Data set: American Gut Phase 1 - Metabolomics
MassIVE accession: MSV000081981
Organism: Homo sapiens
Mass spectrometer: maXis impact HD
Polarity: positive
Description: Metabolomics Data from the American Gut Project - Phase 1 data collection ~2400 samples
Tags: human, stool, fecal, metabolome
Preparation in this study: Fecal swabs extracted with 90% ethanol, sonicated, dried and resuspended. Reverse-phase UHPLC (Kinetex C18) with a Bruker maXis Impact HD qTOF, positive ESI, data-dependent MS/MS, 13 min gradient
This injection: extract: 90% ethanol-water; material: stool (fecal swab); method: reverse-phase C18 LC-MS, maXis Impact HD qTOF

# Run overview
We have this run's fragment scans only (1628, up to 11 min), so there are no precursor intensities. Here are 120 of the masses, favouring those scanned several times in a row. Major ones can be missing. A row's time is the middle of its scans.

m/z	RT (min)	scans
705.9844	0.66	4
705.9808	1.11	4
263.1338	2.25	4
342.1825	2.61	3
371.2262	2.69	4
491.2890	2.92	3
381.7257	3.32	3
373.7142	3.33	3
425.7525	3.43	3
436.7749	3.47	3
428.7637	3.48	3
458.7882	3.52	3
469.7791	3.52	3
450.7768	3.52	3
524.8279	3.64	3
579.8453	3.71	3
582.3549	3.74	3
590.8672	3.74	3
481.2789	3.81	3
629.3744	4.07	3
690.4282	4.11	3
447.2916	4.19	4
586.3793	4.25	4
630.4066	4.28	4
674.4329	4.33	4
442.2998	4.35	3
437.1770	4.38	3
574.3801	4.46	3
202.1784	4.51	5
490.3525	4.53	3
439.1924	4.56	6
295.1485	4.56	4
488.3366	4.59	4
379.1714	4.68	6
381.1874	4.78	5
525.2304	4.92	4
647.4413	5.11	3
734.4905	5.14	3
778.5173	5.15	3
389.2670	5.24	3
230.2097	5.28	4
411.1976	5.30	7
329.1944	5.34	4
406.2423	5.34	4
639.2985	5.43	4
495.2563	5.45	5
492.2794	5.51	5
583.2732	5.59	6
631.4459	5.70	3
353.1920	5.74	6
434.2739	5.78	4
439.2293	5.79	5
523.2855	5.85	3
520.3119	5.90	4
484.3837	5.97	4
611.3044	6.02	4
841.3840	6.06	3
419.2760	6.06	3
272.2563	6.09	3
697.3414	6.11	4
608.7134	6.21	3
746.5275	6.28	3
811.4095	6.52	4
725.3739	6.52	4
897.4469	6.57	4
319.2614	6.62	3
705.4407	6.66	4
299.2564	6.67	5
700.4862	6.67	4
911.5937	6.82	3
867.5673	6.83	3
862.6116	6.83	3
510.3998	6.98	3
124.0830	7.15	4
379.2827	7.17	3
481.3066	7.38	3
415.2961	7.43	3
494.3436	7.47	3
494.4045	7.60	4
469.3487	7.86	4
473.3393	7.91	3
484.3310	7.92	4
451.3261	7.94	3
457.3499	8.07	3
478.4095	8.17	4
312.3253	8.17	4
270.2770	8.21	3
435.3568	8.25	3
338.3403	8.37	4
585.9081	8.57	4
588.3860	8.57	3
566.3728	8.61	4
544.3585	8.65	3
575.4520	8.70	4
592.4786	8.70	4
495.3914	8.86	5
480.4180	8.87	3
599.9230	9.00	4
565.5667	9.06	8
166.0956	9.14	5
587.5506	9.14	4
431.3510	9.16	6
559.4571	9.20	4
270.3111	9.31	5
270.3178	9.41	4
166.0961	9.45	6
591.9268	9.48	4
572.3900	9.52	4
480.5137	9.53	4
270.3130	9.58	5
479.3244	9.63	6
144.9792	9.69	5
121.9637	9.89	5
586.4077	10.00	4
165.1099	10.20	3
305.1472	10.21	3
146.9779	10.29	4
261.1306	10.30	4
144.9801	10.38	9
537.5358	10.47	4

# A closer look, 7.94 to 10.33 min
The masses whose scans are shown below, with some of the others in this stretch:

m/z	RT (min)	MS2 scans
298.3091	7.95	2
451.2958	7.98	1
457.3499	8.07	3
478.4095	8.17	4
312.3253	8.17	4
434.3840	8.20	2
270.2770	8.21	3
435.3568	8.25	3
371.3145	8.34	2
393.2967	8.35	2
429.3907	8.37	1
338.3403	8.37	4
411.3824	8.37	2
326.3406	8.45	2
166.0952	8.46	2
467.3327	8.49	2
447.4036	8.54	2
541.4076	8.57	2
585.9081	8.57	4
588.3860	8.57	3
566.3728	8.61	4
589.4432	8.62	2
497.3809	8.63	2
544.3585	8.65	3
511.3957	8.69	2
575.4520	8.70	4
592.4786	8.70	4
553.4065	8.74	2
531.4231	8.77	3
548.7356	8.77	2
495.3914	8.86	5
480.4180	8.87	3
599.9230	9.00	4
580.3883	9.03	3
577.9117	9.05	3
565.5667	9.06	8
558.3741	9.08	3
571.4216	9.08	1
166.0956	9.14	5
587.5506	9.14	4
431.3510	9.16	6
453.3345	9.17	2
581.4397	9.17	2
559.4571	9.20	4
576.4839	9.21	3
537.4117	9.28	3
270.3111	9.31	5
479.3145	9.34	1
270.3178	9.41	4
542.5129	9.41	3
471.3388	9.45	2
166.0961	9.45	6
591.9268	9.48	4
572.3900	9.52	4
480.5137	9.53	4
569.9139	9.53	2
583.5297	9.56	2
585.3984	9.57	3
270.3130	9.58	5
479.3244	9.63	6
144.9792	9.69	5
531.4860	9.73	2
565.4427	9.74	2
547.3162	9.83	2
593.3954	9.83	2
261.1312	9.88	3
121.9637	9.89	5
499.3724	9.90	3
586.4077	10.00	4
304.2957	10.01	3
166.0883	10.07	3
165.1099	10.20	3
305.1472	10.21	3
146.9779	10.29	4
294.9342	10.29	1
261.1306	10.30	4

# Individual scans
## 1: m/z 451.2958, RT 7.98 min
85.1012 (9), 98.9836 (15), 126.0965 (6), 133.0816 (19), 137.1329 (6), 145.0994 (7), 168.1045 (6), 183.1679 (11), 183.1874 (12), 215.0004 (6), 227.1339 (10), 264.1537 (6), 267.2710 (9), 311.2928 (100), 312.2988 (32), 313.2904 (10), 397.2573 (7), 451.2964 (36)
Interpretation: By mass alone: 137.1329 C10H17+, 85.1012 C6H13+.

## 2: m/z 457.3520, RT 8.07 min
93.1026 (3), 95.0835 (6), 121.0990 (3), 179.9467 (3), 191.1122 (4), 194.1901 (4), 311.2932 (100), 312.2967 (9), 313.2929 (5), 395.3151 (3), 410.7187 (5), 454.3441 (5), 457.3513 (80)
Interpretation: Tentative composition C26H49O6+. This scan alone may not settle the call. Confidence 0.81.
Fragment ions: 457.3513: precursor; 311.2932: C20H39O2+ loss of C6H10O4

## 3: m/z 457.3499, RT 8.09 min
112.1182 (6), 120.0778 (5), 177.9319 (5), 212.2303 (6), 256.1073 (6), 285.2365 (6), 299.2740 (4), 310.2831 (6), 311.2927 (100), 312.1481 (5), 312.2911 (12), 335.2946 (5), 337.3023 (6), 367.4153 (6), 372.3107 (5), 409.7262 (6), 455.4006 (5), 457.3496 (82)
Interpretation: Tentative composition C26H49O6+. This scan alone may not settle the call. Confidence 0.85.
Fragment ions: 457.3496: precursor; 335.2946: C22H39O2+ loss of C4H10O4; 311.2927: C20H39O2+ loss of C6H10O4

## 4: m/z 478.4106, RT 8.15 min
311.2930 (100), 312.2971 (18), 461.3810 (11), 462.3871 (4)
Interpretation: Composition C26H56NO6+; not identified further. Some main peaks are unassigned, so the spectrum may be mixed.

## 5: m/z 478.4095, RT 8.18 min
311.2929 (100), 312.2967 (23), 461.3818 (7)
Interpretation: Composition C26H56NO6+; not identified further. Some main peaks are unassigned, so the spectrum may be mixed.

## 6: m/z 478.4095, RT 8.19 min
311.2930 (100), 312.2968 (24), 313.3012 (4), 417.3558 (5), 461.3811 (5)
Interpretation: Composition C26H56NO6+; not identified further. Some main peaks are unassigned, so the spectrum may be mixed.

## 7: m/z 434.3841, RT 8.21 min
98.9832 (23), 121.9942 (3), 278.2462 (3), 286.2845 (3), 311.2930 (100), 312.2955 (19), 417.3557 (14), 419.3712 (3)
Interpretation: Composition C24H52NO5+; not identified further. Some main peaks are unassigned, so the spectrum may be mixed.

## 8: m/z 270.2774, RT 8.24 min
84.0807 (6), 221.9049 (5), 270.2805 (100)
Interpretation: Composition C17H36NO+; not identified further. This scan alone may not settle the call. Confidence 0.95.
Fragment ions: 270.2805: precursor; 84.0807: C5H10N+ loss of C12H26O

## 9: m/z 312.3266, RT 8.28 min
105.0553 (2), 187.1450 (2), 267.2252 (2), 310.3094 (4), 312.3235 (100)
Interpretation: Tentative composition C20H42NO+.

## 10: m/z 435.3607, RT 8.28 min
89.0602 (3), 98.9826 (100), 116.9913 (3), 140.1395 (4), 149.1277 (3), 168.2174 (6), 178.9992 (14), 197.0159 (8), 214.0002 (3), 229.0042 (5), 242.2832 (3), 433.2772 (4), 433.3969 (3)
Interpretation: C24H52O4P+; most likely C24H51O4P as [M+H]+. No structure assigned. Some main peaks are unassigned, so the spectrum may be mixed.

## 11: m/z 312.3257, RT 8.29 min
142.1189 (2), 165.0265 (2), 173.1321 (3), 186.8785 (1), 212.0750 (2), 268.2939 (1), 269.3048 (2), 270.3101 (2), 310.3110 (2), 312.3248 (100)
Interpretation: Tentative composition C20H42NO+.

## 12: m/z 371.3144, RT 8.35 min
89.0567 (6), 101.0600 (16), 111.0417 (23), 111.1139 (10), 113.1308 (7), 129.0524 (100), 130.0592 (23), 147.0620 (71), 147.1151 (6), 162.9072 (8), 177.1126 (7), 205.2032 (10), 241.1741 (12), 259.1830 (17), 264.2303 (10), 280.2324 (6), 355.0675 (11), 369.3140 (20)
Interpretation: Composition C22H43O4+; not identified further. This scan alone may not settle the call. Some main peaks are unassigned, so the spectrum may be mixed.

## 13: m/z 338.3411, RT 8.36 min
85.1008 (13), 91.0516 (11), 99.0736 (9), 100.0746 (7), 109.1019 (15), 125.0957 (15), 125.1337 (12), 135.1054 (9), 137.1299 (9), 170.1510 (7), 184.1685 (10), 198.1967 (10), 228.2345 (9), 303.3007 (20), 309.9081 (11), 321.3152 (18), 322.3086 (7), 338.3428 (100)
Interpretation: Composition C22H44NO+; not identified further.

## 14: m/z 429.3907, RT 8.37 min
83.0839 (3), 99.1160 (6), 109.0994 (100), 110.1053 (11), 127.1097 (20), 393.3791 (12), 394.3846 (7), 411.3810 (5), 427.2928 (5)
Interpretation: Tentative composition C26H53O4+. This scan alone may not settle the call. Some main peaks are unassigned, so the spectrum may be mixed.

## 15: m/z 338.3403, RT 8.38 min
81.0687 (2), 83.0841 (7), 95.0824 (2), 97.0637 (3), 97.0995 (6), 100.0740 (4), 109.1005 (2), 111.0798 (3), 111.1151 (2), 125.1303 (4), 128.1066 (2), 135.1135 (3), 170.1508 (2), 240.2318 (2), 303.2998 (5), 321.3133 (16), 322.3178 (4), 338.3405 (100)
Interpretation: Composition C22H44NO+; not identified further. This scan alone may not settle the call.

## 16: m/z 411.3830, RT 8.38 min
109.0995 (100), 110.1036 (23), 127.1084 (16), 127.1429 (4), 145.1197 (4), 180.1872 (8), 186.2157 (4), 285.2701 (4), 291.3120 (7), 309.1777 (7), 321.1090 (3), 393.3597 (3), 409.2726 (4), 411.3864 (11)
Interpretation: Composition C26H51O3+; not identified further. This scan alone may not settle the call. Some main peaks are unassigned, so the spectrum may be mixed.

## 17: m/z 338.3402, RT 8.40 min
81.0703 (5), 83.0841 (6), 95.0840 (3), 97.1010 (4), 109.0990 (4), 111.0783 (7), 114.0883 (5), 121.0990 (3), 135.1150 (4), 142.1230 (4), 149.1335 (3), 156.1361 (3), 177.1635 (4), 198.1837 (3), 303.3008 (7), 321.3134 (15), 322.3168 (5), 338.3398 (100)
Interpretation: A weak lead: FA 22:1 amide, C22H43NO, [M+H]+.

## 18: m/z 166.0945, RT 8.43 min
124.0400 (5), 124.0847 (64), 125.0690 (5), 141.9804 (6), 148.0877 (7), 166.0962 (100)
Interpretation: Precursor loses C2H2O to 124.0847.

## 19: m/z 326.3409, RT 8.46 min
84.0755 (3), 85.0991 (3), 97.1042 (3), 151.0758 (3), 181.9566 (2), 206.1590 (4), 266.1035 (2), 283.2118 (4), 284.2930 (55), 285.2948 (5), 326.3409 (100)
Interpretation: Composition C21H44NO+; not identified further. This scan alone may not settle the call. Confidence 0.96.
Chance of each structure for C21H43NO [M+H]+: 0.13 N-propyloctadecanamide, CCCCCCCCCCCCCCCCCC(=O)NCCC; 0.87 not listed
Fragment ions: 326.3409: precursor; 284.2930: C18H38NO+ loss of C3H6

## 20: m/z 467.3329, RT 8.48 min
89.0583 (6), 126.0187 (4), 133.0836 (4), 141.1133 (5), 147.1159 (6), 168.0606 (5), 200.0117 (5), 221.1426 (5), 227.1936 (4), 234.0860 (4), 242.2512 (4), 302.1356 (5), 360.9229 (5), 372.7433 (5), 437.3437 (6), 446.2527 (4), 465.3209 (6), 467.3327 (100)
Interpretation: Tentative composition C25H48NaO6+. Another ion of the same compound would help confirm this.

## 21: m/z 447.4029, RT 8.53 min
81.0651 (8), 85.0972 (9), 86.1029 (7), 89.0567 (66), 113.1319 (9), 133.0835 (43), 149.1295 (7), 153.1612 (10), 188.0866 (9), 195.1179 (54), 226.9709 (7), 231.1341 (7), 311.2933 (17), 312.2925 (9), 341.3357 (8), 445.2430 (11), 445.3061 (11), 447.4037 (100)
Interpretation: Tentative composition C26H55O5+. This scan alone may not settle the call. Some main peaks are unassigned, so the spectrum may be mixed.

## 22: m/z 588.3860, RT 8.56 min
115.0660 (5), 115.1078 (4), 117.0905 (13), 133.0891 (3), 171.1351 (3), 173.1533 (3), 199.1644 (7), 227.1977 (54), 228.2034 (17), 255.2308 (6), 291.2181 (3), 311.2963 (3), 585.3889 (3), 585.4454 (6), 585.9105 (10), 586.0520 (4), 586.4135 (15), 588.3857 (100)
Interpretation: Tentative composition C34H54NO7+. This scan alone may not settle the call.

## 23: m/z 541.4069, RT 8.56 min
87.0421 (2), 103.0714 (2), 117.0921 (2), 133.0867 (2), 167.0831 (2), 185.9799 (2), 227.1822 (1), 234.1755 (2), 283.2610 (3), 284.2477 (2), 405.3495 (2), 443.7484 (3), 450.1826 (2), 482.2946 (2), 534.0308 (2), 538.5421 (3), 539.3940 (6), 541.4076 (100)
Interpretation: Tentative composition C29H58NaO7+. Another ion of the same compound would help confirm this.

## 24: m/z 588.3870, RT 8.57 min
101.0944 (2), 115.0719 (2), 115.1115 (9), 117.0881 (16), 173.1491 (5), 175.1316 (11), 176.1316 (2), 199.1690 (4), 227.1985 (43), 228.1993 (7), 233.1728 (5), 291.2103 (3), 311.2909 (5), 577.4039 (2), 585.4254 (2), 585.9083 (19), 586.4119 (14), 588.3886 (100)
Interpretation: Tentative composition C34H54NO7+. This scan alone may not settle the call.

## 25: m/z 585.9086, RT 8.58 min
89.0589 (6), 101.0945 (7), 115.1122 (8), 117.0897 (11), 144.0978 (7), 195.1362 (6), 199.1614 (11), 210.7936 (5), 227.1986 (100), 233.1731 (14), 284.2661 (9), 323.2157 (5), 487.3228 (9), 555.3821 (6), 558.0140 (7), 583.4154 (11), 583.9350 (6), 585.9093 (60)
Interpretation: By mass alone: 115.1122 C7H15O+, 89.0589 C4H9O2+.

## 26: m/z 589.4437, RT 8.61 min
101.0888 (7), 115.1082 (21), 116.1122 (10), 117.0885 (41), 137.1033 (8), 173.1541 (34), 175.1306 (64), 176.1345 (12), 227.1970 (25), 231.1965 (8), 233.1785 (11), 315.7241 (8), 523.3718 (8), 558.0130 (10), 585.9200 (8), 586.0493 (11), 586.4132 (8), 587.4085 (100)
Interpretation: Tentative composition C36H61O6+. This scan alone may not settle the call. Some main peaks are unassigned, so the spectrum may be mixed.

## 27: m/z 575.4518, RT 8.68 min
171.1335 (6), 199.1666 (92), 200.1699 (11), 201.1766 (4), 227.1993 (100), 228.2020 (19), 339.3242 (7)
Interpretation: Tentative composition C32H63O8+. This scan alone may not settle the call. Some main peaks are unassigned, so the spectrum may be mixed.

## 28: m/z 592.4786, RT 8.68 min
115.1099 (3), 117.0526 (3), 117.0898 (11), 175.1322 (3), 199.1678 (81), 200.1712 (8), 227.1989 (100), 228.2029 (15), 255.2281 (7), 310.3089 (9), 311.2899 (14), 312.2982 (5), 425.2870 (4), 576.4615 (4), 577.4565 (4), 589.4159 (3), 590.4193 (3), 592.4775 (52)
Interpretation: Tentative composition C32H66NO8+. Another ion of the same compound would help confirm this. Confidence 0.71.
Fragment ions: 592.4775: precursor; 310.3089: C20H40NO+; 227.1989: C14H27O2+; 199.1678: C12H23O2+

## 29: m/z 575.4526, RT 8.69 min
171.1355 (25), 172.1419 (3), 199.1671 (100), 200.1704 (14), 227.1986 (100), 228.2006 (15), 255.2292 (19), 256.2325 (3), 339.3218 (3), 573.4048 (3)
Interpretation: Tentative composition C32H63O8+. This scan alone may not settle the call. Some main peaks are unassigned, so the spectrum may be mixed.

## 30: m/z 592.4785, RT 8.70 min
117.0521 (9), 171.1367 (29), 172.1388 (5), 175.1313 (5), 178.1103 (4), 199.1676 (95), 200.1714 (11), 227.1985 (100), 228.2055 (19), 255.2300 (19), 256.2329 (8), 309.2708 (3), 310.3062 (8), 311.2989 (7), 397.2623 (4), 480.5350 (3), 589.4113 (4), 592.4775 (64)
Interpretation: Tentative composition C32H66NO8+. Another ion of the same compound would help confirm this. Confidence 0.76.
Fragment ions: 592.4775: precursor; 255.2300: C16H31O2+; 199.1676: C12H23O2+; 171.1367: C10H19O2+

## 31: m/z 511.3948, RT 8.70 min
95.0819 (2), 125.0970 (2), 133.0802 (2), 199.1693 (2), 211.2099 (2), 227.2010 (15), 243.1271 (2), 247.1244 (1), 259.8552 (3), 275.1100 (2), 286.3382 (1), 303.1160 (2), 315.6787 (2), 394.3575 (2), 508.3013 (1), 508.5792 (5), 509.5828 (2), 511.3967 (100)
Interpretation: Tentative composition C28H56NaO6+. This scan alone may not settle the call.

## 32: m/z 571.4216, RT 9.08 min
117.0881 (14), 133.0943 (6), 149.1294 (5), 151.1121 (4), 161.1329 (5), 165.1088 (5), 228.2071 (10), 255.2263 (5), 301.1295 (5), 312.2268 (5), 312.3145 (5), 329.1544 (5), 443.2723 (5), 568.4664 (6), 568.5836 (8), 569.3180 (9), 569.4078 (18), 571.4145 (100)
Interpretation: By mass alone: 161.1329 C12H17+, 151.1121 C10H15O+.

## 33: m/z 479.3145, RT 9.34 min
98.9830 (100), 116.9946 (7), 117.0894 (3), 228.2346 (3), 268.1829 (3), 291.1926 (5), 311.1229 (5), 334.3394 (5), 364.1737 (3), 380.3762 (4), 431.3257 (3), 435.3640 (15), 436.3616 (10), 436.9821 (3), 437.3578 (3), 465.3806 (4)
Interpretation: Tentative composition C24H48O7P+. This scan alone may not settle the call.

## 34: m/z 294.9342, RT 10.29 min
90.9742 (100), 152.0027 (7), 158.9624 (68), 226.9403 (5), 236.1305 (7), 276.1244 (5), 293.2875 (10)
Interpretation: Reads as inorganic or metal-containing ion. Confidence 0.80.

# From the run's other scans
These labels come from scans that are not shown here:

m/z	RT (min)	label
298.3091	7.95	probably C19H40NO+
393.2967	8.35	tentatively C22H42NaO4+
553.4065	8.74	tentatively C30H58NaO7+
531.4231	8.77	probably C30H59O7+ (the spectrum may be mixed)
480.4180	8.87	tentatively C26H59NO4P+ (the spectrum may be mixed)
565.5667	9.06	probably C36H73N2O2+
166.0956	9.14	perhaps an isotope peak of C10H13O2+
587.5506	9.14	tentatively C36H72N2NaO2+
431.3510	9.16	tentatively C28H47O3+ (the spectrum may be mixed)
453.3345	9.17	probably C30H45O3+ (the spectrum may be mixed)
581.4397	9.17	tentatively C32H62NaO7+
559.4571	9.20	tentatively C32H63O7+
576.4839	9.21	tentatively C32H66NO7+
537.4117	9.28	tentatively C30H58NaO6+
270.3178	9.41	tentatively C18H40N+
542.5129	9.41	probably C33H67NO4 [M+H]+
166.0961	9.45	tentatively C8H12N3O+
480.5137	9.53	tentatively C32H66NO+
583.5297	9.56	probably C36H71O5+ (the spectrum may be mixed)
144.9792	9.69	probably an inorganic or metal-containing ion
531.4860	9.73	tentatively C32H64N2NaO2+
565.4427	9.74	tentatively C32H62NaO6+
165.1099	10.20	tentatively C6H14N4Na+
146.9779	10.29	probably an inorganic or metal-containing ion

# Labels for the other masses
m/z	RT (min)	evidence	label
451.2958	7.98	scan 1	unknown
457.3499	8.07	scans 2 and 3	tentatively C26H49O6+
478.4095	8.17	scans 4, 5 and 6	probably C26H56NO6+ (the spectrum may be mixed)
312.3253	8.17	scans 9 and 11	tentatively C20H42NO+
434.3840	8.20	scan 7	probably C24H52NO5+ (the spectrum may be mixed)
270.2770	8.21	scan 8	probably C17H36NO+
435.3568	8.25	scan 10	probably C24H51O4P [M+H]+ (the spectrum may be mixed)
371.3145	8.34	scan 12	probably C22H43O4+ (the spectrum may be mixed)
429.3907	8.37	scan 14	tentatively C26H53O4+ (the spectrum may be mixed)
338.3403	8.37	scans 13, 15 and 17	tentatively FA 22:1 amide, C22H43NO [M+H]+, usually a lab contaminant
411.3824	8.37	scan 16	probably C26H51O3+ (the spectrum may be mixed)
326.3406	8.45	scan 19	probably C21H44NO+
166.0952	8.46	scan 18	unknown
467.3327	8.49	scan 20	tentatively C25H48NaO6+
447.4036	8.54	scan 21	tentatively C26H55O5+ (the spectrum may be mixed)
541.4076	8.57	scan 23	tentatively C29H58NaO7+
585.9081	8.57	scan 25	unknown
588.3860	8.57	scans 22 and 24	tentatively C34H54NO7+
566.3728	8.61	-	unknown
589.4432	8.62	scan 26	tentatively C36H61O6+ (the spectrum may be mixed)
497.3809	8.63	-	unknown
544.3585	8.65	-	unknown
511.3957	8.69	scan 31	tentatively C28H56NaO6+
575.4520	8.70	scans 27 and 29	tentatively C32H63O8+ (the spectrum may be mixed)
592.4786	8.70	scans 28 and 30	tentatively C32H66NO8+
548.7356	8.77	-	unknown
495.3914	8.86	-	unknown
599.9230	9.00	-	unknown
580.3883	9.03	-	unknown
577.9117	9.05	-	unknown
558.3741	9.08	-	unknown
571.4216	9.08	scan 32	unknown
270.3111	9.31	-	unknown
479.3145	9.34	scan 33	tentatively C24H48O7P+
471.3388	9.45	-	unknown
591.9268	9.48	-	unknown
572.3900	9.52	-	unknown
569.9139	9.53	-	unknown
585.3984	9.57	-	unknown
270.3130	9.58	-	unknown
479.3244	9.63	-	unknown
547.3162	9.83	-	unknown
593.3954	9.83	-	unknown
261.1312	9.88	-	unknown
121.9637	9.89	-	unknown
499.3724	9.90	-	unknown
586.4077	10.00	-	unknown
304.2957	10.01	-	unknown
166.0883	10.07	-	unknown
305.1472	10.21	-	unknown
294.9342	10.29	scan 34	probably an inorganic or metal-containing ion
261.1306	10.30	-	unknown